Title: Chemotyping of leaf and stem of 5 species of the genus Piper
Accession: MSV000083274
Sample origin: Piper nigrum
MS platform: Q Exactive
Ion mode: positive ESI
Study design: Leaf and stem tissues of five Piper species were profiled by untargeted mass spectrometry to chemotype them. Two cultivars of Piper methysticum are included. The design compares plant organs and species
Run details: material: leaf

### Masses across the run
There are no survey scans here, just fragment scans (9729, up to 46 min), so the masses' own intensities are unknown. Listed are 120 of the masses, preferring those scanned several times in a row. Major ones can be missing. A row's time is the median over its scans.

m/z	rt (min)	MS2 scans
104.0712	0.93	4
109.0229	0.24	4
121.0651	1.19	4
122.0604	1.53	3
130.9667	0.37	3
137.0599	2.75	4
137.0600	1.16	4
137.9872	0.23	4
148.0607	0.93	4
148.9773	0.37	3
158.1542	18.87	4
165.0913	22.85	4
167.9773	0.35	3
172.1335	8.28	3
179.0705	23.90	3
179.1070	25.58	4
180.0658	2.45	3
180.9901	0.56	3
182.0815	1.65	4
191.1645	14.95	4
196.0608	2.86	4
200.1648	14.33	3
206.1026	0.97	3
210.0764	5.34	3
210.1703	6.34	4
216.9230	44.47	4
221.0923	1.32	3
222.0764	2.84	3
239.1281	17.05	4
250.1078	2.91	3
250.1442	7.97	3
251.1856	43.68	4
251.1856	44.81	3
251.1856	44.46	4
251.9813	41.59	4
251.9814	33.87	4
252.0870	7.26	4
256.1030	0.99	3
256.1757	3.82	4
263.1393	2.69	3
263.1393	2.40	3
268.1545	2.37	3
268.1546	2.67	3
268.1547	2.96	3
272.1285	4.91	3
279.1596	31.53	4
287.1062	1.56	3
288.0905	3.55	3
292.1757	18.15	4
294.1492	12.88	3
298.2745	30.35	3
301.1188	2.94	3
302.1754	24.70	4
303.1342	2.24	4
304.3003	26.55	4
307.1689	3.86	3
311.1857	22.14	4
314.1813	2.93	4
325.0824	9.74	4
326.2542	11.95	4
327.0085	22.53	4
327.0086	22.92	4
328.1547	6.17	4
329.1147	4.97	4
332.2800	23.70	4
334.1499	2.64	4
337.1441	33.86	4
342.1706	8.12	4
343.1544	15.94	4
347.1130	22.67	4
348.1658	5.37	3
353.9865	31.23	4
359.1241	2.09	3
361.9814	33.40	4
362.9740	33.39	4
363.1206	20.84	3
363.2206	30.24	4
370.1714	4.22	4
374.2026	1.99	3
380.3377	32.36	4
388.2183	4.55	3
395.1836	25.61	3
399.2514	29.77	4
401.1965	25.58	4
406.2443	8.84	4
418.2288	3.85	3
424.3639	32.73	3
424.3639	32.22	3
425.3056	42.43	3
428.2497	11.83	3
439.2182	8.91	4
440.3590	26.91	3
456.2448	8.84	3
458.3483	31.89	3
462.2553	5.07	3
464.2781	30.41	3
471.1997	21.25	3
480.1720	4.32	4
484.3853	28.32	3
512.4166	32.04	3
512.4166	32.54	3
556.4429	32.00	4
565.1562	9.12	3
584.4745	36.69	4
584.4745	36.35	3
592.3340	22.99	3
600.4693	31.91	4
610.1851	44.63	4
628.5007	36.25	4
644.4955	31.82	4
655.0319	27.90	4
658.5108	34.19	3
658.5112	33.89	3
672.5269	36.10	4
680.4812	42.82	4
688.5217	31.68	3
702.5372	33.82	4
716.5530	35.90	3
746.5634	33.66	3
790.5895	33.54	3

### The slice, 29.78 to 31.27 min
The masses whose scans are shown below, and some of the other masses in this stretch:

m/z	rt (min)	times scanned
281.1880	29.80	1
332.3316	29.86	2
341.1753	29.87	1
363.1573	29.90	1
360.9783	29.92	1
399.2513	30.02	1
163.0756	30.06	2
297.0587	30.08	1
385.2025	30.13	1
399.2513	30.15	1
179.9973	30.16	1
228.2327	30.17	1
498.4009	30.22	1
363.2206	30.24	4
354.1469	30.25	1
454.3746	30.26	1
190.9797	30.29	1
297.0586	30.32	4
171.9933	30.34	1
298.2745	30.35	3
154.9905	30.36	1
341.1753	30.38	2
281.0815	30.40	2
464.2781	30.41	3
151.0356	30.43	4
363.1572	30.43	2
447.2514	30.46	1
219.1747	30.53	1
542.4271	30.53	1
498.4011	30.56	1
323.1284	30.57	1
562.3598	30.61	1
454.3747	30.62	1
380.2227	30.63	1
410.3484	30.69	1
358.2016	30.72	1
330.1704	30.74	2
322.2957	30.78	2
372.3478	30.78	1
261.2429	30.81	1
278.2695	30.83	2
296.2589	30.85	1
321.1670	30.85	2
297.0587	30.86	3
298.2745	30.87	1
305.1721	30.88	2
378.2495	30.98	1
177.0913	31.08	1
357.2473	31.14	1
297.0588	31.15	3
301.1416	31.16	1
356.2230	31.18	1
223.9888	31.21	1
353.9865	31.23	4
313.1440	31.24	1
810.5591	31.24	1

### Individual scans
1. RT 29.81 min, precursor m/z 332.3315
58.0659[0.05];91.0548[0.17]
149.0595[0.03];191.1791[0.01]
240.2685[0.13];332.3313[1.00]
Benzyl-dimethyl-tetradecylammonium, CCCCCCCCCCCCCC[N+](C)(C)Cc1ccccc1 or a close isomer (C23H42N, [M]+).
Fragment ions:
58.0659 C3H8N+
91.0548 C7H7+
240.2685 C16H34N+ loss of C7H8
332.3313 precursor

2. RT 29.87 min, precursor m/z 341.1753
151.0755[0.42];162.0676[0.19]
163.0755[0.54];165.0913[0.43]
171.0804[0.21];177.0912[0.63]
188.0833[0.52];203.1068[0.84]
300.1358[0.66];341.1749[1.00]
Tentatively C=CCc1cc(OC)c2c(c1)C(C)C(c1ccc(OC)c(OC)c1)O2 or a related isomer (C21H24O4, [M+H]+).
Fragment ions:
151.0755 C9H11O2+
162.0676 C10H10O2+•
163.0755 C10H11O2+
165.0913 C10H13O2+
171.0804 C12H11O+
177.0912 C11H13O2+
188.0833 C12H12O2+•
203.1068 C13H15O2+
300.1358 C18H20O4+•
341.1749 precursor
Possible structures for C21H24O4 [M+H]+ (probability):
0.18 C=CCc1cc(OC)c2c(c1)C(C)C(c1ccc(OC)c(OC)c1)O2
0.10 C=CCc1cc(OC)cc2c1OC(c1ccc(OC)c(OC)c1)C2C
0.72 other

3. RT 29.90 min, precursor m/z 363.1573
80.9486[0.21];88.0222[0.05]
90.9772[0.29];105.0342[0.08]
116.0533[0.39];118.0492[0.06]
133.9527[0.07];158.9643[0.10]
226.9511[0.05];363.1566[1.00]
Ion formula C21H24NaO4+; adduct and structure open. This ion alone may not settle the call.

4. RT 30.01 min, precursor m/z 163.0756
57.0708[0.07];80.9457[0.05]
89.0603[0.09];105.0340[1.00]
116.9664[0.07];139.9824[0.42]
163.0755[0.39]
Ion formula C10H11O2+; adduct and structure open.
Fragment ions:
105.0340 C7H5O+ loss of C3H6O
163.0755 precursor

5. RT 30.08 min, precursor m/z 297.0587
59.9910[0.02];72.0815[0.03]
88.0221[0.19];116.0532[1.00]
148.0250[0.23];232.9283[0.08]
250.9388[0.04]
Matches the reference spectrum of Disulfiram. Formula C10H20N2S4, ion [M+H]+, structure CCN(CC)C(=S)SSC(=S)N(CC)CC.

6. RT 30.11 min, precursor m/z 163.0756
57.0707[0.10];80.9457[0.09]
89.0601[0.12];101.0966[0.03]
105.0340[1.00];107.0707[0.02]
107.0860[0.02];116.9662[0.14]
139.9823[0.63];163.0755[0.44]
Ion formula C10H11O2+; adduct and structure open.
Fragment ions:
105.0340 C7H5O+ loss of C3H6O
163.0755 precursor

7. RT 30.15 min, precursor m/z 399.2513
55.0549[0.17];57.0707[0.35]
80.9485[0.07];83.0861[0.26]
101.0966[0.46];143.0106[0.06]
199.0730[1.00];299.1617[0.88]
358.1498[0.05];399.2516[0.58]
Putatively Tri(butoxyethyl)phosphate (C18H39O7P, [M+H]+): CCCCOCCOP(=O)(OCCOCCCC)OCCOCCCC Regioisomers cannot be ruled out by MS2.
Fragment ions:
55.0549 C4H7+
57.0707 C4H9+
83.0861 C6H11+
101.0966 C6H13O+
143.0106 C2H8O5P+
199.0730 C6H16O5P+
299.1617 C12H28O6P+
399.2516 precursor

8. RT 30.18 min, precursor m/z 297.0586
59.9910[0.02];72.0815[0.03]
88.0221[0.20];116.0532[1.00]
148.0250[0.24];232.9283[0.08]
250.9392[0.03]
[M+H]+, C10H20N2S4, CCN(CC)C(=S)SSC(=S)N(CC)CC, Disulfiram [level 2]

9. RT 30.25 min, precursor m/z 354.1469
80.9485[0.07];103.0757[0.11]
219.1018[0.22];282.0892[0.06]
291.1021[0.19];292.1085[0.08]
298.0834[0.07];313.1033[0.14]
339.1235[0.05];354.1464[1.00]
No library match. No confident formula. Mass differences fit C4H8 to 298.0834. Low-mass fragments fit 103.0757 C5H11O2+.

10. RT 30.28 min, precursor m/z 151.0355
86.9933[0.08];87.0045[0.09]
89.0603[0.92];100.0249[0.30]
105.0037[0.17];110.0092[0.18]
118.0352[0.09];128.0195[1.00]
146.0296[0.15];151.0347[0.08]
Likely magnesium adduct ion: MgC5H7N2O2+.

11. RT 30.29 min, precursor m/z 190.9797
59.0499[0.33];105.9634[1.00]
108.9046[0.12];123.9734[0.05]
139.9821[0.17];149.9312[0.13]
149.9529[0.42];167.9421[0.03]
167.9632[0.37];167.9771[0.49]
Reads as inorganic or metal-containing ion.

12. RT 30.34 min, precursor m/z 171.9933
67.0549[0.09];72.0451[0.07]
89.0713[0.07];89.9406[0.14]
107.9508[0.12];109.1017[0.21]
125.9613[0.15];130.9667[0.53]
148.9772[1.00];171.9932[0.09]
Reads as inorganic or metal-containing ion.

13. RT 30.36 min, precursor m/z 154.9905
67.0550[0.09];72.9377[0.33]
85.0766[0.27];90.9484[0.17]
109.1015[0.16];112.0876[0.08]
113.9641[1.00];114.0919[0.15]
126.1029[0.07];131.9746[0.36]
Likely iron adduct ion: FeC4H7N2O+.

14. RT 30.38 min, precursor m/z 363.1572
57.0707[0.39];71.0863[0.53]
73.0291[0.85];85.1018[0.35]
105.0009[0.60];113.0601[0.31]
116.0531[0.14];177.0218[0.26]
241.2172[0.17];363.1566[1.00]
C21H24NaO4+; most likely C21H24O4 as [M+Na]+. No structure assigned. This ion alone may not settle the call.
Fragment ions:
57.0707 C4H9+
71.0863 C5H11+
73.0291 C3H5O2+
85.1018 C6H13+
113.0601 C6H9O2+
363.1566 precursor

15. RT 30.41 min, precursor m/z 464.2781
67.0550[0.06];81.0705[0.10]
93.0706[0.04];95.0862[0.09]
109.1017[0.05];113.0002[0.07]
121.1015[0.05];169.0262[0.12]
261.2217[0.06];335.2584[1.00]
Ion formula C22H43NO7P+; adduct and structure open.
Fragment ions:
67.0550 C5H7+
81.0705 C6H9+
95.0862 C7H11+
109.1017 C8H13+
113.0002 CH6O4P+
121.1015 C9H13+
169.0262 C4H10O5P+
261.2217 C18H29O+
335.2584 C21H35O3+

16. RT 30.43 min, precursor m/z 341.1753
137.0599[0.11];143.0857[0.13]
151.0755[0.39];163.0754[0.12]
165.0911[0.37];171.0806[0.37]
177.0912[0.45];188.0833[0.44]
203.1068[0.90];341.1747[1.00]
Tentatively C=CCc1cc(OC)c2c(c1)C(C)C(c1ccc(OC)c(OC)c1)O2 or a related isomer (C21H24O4, [M+H]+).
Fragment ions:
137.0599 C8H9O2+
143.0857 C11H11+
151.0755 C9H11O2+
163.0754 C10H11O2+
165.0911 C10H13O2+
171.0806 C12H11O+
177.0912 C11H13O2+
188.0833 C12H12O2+•
203.1068 C13H15O2+
341.1747 precursor
Possible structures for C21H24O4 [M+H]+ (probability):
0.18 C=CCc1cc(OC)c2c(c1)C(C)C(c1ccc(OC)c(OC)c1)O2
0.10 C=CCc1cc(OC)cc2c1OC(c1ccc(OC)c(OC)c1)C2C
0.72 other

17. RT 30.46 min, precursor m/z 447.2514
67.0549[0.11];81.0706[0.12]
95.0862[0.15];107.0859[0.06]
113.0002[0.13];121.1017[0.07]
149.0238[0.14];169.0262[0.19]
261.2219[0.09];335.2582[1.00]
C22H40O7P+; most likely C22H39O7P as [M+H]+. No structure assigned.
Fragment ions:
67.0549 C5H7+
81.0706 C6H9+
95.0862 C7H11+
107.0859 C8H11+
113.0002 CH6O4P+
121.1017 C9H13+
149.0238 C8H5O3+
169.0262 C4H10O5P+
261.2219 C18H29O+
335.2582 C21H35O3+
Possible structures for C22H39O7P [M+H]+ (probability):
0.14 CCC=CCC=CCC=CCCCCCCCC(=O)OCC(O)COP(=O)(O)OC (in silico)
0.04 CCC=CCC=CCC=CCCCCCCCC(=O)OC(CO)COP(=O)(O)OC (in silico)
0.82 other

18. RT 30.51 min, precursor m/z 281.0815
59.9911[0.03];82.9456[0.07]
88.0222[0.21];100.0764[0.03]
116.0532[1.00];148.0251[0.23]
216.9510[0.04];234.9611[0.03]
Tentatively S-(diethylcarbamothioylsulfanyl) N,N-diethylcarbamothioate, CCN(CC)C(=O)SSC(=S)N(CC)CC or a related isomer (C10H20N2OS3, [M+H]+).
Fragment ions:
88.0222 C3H6NS+
116.0532 C5H10NS+
148.0251 C5H10NS2+
Possible structures for C10H20N2OS3 [M+H]+ (probability):
0.42 S-(diethylcarbamothioylsulfanyl) N,N-diethylcarbamothioate, CCN(CC)C(=O)SSC(=S)N(CC)CC
0.58 other

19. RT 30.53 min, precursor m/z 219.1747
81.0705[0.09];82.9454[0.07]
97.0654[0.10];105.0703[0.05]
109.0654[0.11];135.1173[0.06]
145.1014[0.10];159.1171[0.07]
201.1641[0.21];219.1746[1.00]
Ion formula C15H23O+; adduct and structure open.
Fragment ions:
81.0705 C6H9+
97.0654 C6H9O+
105.0703 C8H9+
109.0654 C7H9O+
135.1173 C10H15+ loss of C5H8O
145.1014 C11H13+ loss of C4H10O
159.1171 C12H15+ loss of C3H8O
201.1641 C15H21+ loss of H2O
219.1746 precursor

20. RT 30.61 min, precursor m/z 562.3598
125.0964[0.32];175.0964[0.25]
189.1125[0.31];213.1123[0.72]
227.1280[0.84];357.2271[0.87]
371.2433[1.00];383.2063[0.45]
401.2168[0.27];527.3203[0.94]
Tentative composition C28H52NO10+.
Fragment ions:
125.0964 C8H13O+
175.0964 C8H15O4+
189.1125 C9H17O4+
213.1123 C11H17O4+
227.1280 C12H19O4+
357.2271 C19H33O6+
371.2433 C20H35O6+
401.2168 C20H33O8+

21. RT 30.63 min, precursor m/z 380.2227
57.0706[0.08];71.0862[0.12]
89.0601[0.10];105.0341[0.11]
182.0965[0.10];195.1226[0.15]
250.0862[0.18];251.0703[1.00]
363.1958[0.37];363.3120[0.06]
Tentative composition C24H30NO3+.
Fragment ions:
57.0706 C4H9+
71.0862 C5H11+
105.0341 C7H5O+
182.0965 C13H12N+
250.0862 C16H12NO2+
251.0703 C16H11O3+
363.1958 C24H27O3+ loss of NH3

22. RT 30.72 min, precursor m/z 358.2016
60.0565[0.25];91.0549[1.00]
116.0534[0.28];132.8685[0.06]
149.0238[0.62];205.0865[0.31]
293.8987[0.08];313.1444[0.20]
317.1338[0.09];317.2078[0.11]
C21H28NO4+; most likely C21H24O4 as [M+NH4]+. No structure assigned.
Fragment ions:
91.0549 C7H7+
149.0238 C8H5O3+
205.0865 C12H13O3+
313.1444 C19H21O4+ loss of C2H7N
Possible structures for C21H24O4 [M+NH4]+ (probability):
0.11 1-O-butyl 2-O-(1-phenylpropyl) benzene-1,2-dicarboxylate, CCCCOC(=O)c1ccccc1C(=O)OC(CC)c1ccccc1
0.06 1-O-butyl 2-O-(3-phenylpropyl) benzene-1,2-dicarboxylate, CCCCOC(=O)c1ccccc1C(=O)OCCCc1ccccc1
0.03 1-O-butyl 3-O-(3-phenylpropyl) benzene-1,3-dicarboxylate, CCCCOC(=O)c1cccc(C(=O)OCCCc2ccccc2)c1
0.80 other

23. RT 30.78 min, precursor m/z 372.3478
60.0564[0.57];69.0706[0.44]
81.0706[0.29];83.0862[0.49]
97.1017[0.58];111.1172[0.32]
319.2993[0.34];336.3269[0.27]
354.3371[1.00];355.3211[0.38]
Ion formula C22H46NO3+; adduct and structure open.
Fragment ions:
69.0706 C5H9+
81.0706 C6H9+
83.0862 C6H11+
97.1017 C7H13+
111.1172 C8H15+
319.2993 C22H39O+ loss of 2 H2O + NH3
336.3269 C22H42NO+ loss of 2 H2O
354.3371 C22H44NO2+ loss of H2O
355.3211 C22H43O3+ loss of NH3

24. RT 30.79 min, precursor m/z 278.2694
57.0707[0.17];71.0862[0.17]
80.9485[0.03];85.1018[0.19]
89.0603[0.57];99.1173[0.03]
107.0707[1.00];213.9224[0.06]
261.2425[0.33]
C15H36NO3+; most likely C15H32O3 as [M+NH4]+. No structure assigned. Class: Organooxygen compounds.
Fragment ions:
57.0707 C4H9+
71.0862 C5H11+
85.1018 C6H13+
107.0707 C4H11O3+
261.2425 C15H33O3+ loss of NH3
Possible structures for C15H32O3 [M+NH4]+ (probability):
0.40 2-(2-undecoxyethoxy)ethanol, CCCCCCCCCCCOCCOCCO
0.05 2-[2-(9-methyldecoxy)ethoxy]ethanol, CC(C)CCCCCCCCOCCOCCO
0.55 other

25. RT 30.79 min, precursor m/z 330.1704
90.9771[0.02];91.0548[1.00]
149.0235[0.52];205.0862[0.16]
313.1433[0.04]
Ion formula C19H24NO4+; adduct and structure open.
Fragment ions:
91.0548 C7H7+
149.0235 C8H5O3+
205.0862 C12H13O3+

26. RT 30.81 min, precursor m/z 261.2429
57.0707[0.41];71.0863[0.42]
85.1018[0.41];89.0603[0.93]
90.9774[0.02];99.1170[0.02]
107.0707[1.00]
Appears at about the same time as scan 24, and together they fit one molecule, C15H32O3, as [M+NH4]+ there and [M+H]+ here. Likely 2-(2-undecoxyethoxy)ethanol, CCCCCCCCCCCOCCOCCO or a close isomer (C15H32O3, [M+H]+).
Fragment ions:
57.0707 C4H9+
71.0863 C5H11+
85.1018 C6H13+
107.0707 C4H11O3+

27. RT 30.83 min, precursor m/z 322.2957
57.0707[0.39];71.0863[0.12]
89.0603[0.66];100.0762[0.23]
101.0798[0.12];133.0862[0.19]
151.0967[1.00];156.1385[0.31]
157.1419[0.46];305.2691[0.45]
Ion formula C17H40NO4+; adduct and structure open. Class: Organooxygen compounds.
Fragment ions:
57.0707 C4H9+
71.0863 C5H11+
151.0967 C6H15O4+
156.1385 C9H18NO+
305.2691 C17H37O4+ loss of NH3

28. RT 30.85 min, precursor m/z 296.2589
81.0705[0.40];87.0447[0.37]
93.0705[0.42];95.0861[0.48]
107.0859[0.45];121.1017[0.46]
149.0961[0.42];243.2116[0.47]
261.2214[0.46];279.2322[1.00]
Ion formula C18H34NO2+; adduct and structure open.
Fragment ions:
81.0705 C6H9+
87.0447 C4H7O2+
93.0705 C7H9+
95.0861 C7H11+
107.0859 C8H11+
121.1017 C9H13+
149.0961 C10H13O+
243.2116 C18H27+ loss of 2 H2O + NH3
261.2214 C18H29O+ loss of H2O + NH3
279.2322 C18H31O2+ loss of NH3

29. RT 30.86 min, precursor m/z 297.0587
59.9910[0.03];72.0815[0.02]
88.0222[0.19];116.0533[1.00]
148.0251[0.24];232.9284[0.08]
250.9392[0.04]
Disulfiram, C10H20N2S4, [M+H]+, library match (level 2). SMILES C(C)N(CC)C(=S)SSC(=S)N(CC)CC No standard was run, so an isomer is possible.

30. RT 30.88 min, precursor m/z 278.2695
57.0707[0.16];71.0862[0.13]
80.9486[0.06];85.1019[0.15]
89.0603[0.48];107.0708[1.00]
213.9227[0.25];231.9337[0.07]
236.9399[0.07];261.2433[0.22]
Comes out with scan 26, and together they fit one molecule, C15H32O3, as [M+H]+ there and [M+NH4]+ here. So this ion is probably C15H36NO3+.
Fragment ions:
57.0707 C4H9+
71.0862 C5H11+
85.1019 C6H13+
107.0708 C4H11O3+
261.2433 C15H33O3+ loss of NH3
Possible structures for C15H32O3 [M+NH4]+ (probability):
0.40 2-(2-undecoxyethoxy)ethanol, CCCCCCCCCCCOCCOCCO
0.05 2-[2-(9-methyldecoxy)ethoxy]ethanol, CC(C)CCCCCCCCOCCOCCO
0.55 other

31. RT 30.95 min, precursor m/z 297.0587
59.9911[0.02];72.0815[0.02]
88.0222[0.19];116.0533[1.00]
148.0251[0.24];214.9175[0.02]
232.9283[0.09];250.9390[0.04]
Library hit: Disulfiram; C10H20N2S4; [M+H]+; CCN(CC)C(=S)SSC(=S)N(CC)CC.

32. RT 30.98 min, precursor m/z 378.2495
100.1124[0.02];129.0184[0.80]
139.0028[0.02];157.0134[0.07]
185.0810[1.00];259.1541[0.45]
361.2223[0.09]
[M+NH4]+ of C18H32O7, probably Tributyl citrate, CCCCOC(=O)CC(O)(CC(=O)OCCCC)C(=O)OCCCC.
Fragment ions:
129.0184 C5H5O4+
157.0134 C6H5O5+
185.0810 C9H13O4+
259.1541 C13H23O5+
361.2223 C18H33O7+ loss of NH3
Possible structures for C18H32O7 [M+NH4]+ (probability):
0.71 Tributyl citrate, CCCCOC(=O)CC(O)(CC(=O)OCCCC)C(=O)OCCCC
0.08 dibutyl 2-(1-butylperoxyethenyl)-2-hydroxybutanedioate, C=C(OOCCCC)C(O)(CC(=O)OCCCC)C(=O)OCCCC
0.07 tris(2-methylpropyl) 2-hydroxypropane-1,2,3-tricarboxylate, CC(C)COC(=O)CC(O)(CC(=O)OCC(C)C)C(=O)OCC(C)C
0.04 CCCCOC(=O)CC(O)(CC(=O)OCC(C)C)C(=O)OCCCC
0.03 tributyl 1-hydroxypropane-1,2,3-tricarboxylate, CCCCOC(=O)CC(C(=O)OCCCC)C(O)C(=O)OCCCC
0.07 other

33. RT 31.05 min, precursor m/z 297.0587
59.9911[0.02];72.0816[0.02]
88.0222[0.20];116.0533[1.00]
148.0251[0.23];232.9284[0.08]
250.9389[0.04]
[M+H]+ of Disulfiram (C10H20N2S4); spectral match. C(=S)(SSC(=S)N(CC)CC)N(CC)CC

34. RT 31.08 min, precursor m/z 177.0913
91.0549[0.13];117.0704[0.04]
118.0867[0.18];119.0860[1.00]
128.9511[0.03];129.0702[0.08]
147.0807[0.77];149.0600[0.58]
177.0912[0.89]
Ion formula C11H13O2+; adduct and structure open. Class: Benzodioxoles.
Fragment ions:
91.0549 C7H7+ loss of C4H6O2
117.0704 C9H9+ loss of C2H4O2
119.0860 C9H11+ loss of C2H2O2
129.0702 C10H9+ loss of CH4O2
147.0807 C10H11O+ loss of CH2O
149.0600 C9H9O2+ loss of C2H4
177.0912 precursor

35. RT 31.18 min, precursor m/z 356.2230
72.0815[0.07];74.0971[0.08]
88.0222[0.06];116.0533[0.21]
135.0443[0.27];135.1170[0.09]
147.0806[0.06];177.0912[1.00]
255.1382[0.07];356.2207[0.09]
Ion formula C22H30NO3+; adduct and structure open. Class: Benzodioxoles. This scan alone may not settle the call.
Fragment ions:
72.0815 C4H10N+
74.0971 C4H12N+
135.0443 C8H7O2+
135.1170 C10H15+
147.0806 C10H11O+
177.0912 C11H13O2+
255.1382 C17H19O2+
356.2207 precursor

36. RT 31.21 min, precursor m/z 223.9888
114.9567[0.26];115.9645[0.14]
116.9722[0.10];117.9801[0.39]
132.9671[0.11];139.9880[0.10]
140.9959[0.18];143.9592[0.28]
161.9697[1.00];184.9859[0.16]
Reads as inorganic or metal-containing ion.

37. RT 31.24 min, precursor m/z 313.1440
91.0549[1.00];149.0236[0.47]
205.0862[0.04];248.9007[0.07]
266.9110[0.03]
Benzyl butyl phthalate, CCCCOC(=O)c1ccccc1C(=O)OCc1ccccc1 or a close isomer (C19H20O4, [M+H]+). Class: Benzene and substituted derivatives.
Fragment ions:
91.0549 C7H7+
149.0236 C8H5O3+
Possible structures for C19H20O4 [M+H]+ (probability):
0.45 Benzyl butyl phthalate, CCCCOC(=O)c1ccccc1C(=O)OCc1ccccc1
0.55 other

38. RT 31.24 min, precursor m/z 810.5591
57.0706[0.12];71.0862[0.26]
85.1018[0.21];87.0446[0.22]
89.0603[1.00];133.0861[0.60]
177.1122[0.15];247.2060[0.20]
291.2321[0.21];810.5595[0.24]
C41H80NO14+; most likely C41H76O14 as [M+NH4]+. No structure assigned.
Fragment ions:
57.0706 C4H9+
71.0862 C5H11+
85.1018 C6H13+
87.0446 C4H7O2+
89.0603 C4H9O2+
133.0861 C6H13O3+
177.1122 C8H17O4+
247.2060 C17H27O+
291.2321 C19H31O2+
810.5595 precursor
Possible structures for C41H76O14 [M+NH4]+ (probability):
0.46 CCCCCCCCCc1ccc(OCCOCCOCCOCCOCCOCCOCCOCCOCCOCCOCCOCCOCCO)cc1
0.07 CCCCCCC(C)(C)c1ccc(OCCOCCOCCOCCOCCOCCOCCOCCOCCOCCOCCOCCOCCO)cc1
0.05 CCC(C)CCC(CC)c1ccc(OCCOCCOCCOCCOCCOCCOCCOCCOCCOCCOCCOCCOCCO)cc1
0.04 CCCCCC(C)(CC)c1ccc(OCCOCCOCCOCCOCCOCCOCCOCCOCCOCCOCCOCCOCCO)cc1
0.38 other

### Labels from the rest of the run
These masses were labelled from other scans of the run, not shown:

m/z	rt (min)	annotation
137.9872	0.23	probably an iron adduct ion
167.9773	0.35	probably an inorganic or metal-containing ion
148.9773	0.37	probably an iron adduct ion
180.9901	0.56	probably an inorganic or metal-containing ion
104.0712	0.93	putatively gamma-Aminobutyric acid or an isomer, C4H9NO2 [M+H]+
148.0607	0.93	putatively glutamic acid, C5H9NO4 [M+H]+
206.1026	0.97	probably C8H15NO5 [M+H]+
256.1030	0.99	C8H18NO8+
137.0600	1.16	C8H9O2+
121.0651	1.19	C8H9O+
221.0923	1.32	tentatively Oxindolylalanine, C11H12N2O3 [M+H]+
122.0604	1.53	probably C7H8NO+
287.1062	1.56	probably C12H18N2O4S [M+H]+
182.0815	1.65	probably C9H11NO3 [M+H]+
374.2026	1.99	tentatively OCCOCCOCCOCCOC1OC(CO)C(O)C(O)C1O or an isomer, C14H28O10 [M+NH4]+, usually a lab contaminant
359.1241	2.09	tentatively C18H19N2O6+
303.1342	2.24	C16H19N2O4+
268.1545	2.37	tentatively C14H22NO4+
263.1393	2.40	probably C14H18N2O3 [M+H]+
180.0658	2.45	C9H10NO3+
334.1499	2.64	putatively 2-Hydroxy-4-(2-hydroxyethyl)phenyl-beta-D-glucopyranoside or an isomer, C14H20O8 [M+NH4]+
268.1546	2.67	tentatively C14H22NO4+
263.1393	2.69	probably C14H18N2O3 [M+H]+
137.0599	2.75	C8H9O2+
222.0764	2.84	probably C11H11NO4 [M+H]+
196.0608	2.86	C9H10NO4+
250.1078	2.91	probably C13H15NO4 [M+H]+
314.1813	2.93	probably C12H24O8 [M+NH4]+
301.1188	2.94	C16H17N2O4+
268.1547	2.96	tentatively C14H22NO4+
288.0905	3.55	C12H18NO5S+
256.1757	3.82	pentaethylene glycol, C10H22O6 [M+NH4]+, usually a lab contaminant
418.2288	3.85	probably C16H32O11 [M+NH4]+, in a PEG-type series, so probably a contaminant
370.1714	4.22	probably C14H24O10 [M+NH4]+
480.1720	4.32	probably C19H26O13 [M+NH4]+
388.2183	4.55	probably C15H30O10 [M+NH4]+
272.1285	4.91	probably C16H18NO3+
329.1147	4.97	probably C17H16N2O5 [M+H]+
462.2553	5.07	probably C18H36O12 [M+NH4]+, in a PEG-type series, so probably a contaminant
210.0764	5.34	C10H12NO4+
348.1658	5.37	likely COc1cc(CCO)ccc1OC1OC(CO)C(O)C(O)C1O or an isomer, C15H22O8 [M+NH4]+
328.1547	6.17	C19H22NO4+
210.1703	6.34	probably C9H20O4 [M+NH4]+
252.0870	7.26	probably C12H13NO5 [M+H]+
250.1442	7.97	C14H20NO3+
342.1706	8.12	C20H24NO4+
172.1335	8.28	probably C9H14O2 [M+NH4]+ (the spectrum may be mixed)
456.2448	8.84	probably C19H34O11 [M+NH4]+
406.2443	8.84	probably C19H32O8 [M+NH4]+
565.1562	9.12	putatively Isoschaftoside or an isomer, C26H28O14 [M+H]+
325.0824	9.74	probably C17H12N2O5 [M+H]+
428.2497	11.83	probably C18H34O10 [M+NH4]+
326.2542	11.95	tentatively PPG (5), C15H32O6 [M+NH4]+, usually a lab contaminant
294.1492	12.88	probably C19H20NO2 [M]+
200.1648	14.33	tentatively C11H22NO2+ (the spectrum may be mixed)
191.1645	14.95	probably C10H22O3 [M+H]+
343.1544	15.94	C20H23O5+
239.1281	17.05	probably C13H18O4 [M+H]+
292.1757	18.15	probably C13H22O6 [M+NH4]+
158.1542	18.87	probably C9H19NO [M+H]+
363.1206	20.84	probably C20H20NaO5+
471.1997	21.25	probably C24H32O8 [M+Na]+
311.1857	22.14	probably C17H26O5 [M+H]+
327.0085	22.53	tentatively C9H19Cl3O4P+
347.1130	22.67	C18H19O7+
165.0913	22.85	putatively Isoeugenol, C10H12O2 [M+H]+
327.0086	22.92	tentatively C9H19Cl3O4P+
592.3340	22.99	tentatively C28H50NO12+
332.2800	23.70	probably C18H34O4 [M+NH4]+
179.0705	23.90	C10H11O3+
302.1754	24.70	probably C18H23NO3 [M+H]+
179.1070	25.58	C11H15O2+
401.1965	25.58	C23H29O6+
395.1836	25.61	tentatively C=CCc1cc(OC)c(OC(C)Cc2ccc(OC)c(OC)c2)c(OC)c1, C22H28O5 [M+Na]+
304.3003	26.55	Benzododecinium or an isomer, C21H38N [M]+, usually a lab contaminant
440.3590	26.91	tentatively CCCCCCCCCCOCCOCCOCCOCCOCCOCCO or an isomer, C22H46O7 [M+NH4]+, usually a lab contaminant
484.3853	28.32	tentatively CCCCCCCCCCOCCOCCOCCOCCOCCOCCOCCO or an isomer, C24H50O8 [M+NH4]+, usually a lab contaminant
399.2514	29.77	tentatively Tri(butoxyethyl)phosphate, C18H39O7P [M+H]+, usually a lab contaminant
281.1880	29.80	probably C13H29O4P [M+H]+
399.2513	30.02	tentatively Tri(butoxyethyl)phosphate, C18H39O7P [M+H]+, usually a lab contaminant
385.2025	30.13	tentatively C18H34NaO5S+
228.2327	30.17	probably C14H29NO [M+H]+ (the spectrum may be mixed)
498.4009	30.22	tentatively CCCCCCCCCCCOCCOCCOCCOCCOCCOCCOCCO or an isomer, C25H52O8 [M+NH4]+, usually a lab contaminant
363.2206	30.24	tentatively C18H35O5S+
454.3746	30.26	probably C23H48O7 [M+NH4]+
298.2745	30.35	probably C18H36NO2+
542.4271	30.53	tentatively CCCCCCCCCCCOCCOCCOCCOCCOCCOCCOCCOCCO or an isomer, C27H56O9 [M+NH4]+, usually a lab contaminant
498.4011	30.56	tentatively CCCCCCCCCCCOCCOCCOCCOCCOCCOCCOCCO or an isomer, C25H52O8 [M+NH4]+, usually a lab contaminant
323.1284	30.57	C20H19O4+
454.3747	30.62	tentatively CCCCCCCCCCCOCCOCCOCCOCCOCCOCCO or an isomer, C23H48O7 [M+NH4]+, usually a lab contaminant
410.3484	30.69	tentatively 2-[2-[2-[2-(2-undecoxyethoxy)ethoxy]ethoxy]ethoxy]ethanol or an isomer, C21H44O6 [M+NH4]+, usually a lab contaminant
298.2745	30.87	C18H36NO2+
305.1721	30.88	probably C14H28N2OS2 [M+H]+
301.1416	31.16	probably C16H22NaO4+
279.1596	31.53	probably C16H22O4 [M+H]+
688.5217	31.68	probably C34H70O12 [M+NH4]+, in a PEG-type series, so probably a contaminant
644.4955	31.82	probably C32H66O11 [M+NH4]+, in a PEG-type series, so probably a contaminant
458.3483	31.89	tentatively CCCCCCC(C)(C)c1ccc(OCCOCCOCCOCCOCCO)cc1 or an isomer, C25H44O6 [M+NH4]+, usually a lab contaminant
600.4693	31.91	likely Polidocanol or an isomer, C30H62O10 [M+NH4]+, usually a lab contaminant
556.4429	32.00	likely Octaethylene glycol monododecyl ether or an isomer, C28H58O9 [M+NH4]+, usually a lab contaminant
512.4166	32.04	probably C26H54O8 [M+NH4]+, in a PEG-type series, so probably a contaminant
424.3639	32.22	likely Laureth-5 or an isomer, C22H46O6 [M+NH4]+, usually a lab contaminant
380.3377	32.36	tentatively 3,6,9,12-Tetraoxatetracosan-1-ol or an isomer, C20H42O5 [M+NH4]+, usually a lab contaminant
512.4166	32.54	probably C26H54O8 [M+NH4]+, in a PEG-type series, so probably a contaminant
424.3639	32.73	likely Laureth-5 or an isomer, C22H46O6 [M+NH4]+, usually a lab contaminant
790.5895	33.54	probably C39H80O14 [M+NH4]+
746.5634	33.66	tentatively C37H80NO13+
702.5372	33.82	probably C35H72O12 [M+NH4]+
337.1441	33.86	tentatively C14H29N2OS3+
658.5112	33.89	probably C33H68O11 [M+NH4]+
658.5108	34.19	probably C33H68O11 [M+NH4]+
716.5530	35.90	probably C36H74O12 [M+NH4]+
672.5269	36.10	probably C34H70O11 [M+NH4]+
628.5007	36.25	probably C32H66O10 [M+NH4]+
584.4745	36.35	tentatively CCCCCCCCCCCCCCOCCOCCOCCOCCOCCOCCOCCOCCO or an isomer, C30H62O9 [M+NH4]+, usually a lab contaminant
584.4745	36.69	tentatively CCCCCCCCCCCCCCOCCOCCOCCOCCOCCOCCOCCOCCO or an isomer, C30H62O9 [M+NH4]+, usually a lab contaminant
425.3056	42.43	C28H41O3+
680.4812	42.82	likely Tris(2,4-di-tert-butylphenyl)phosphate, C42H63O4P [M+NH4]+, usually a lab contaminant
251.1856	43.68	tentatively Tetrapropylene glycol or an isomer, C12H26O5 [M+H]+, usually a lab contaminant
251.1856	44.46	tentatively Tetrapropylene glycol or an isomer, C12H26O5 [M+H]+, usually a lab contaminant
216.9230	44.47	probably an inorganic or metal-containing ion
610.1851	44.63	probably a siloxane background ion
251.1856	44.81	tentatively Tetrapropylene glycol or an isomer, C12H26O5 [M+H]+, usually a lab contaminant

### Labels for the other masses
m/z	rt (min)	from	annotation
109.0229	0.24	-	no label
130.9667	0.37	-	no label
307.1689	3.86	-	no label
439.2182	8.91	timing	probably [M+H]+ of the molecule that gives 456.2448 (C19H34O11)
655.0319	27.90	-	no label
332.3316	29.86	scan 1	Benzyl-dimethyl-tetradecylammonium or an isomer, C23H42N [M]+, usually a lab contaminant
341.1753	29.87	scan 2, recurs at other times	tentatively C=CCc1cc(OC)c2c(c1)C(C)C(c1ccc(OC)c(OC)c1)O2 or an isomer, C21H24O4 [M+H]+ (perhaps background, or a peak's tail)
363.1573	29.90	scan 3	probably C21H24NaO4+
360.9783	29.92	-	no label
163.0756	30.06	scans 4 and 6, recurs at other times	C10H11O2+ (perhaps background, or a peak's tail)
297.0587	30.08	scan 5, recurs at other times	putatively Disulfiram, C10H20N2S4 [M+H]+ (perhaps background, or a peak's tail)
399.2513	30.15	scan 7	putatively Tri(butoxyethyl)phosphate, C18H39O7P [M+H]+, usually a lab contaminant
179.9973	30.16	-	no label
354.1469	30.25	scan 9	no label
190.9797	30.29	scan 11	probably an inorganic or metal-containing ion
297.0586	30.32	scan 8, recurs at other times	putatively Disulfiram, C10H20N2S4 [M+H]+ (perhaps background, or a peak's tail)
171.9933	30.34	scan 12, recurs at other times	probably an inorganic or metal-containing ion (perhaps background, or a peak's tail)
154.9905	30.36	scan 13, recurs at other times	probably an iron adduct ion (perhaps background, or a peak's tail)
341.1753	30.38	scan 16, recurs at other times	tentatively C=CCc1cc(OC)c2c(c1)C(C)C(c1ccc(OC)c(OC)c1)O2 or an isomer, C21H24O4 [M+H]+ (perhaps background, or a peak's tail)
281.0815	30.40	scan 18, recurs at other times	tentatively S-(diethylcarbamothioylsulfanyl) N,N-diethylcarbamothioate or an isomer, C10H20N2OS3 [M+H]+, usually a lab contaminant (perhaps background, or a peak's tail)
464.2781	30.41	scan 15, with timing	probably [M+NH4]+ of the molecule that gives 447.2514 (C22H39O7P)
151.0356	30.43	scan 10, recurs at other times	probably a magnesium adduct ion (perhaps background, or a peak's tail)
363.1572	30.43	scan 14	probably C21H24O4 [M+Na]+
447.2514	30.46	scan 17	probably C22H39O7P [M+H]+
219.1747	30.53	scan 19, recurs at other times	C15H23O+ (perhaps background, or a peak's tail)
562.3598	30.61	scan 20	tentatively C28H52NO10+
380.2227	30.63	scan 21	tentatively C24H30NO3+
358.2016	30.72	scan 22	probably C21H24O4 [M+NH4]+
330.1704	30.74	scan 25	C19H24NO4+
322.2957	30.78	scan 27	C17H40NO4+
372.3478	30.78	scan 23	C22H46NO3+
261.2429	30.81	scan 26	likely 2-(2-undecoxyethoxy)ethanol or an isomer, C15H32O3 [M+H]+, usually a lab contaminant
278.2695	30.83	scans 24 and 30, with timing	probably [M+NH4]+ of the molecule that gives 261.2429 (likely 2-(2-undecoxyethoxy)ethanol or an isomer), usually a lab contaminant
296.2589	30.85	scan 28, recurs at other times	C18H34NO2+ (perhaps background, or a peak's tail)
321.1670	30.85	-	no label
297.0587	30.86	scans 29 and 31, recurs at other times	putatively Disulfiram, C10H20N2S4 [M+H]+ (perhaps background, or a peak's tail)
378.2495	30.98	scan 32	likely Tributyl citrate, C18H32O7 [M+NH4]+, usually a lab contaminant
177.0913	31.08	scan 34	C11H13O2+
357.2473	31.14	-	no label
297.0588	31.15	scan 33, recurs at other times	putatively Disulfiram, C10H20N2S4 [M+H]+ (perhaps background, or a peak's tail)
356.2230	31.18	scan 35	probably C22H30NO3+
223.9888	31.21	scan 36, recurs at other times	probably an inorganic or metal-containing ion (perhaps background, or a peak's tail)
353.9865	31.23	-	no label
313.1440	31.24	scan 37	Benzyl butyl phthalate or an isomer, C19H20O4 [M+H]+, usually a lab contaminant
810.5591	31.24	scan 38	probably C41H76O14 [M+NH4]+, in a PEG-type series, so probably a contaminant
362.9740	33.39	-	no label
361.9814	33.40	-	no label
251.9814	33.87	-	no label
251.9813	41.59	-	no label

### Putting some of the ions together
- At 8.84 min, 2 masses probably come from one molecule, C19H34O11: 456.2448 [M+NH4]+ and 439.2182 [M+H]+.
- At 30.46 min, 2 masses probably come from one molecule, C22H39O7P: 447.2514 [M+H]+ and 464.2781 [M+NH4]+.
- At 30.81 min, 2 masses probably come from one molecule, likely 2-(2-undecoxyethoxy)ethanol or an isomer (C15H32O3), usually a lab contaminant: 261.2429 [M+H]+ and 278.2695 [M+NH4]+.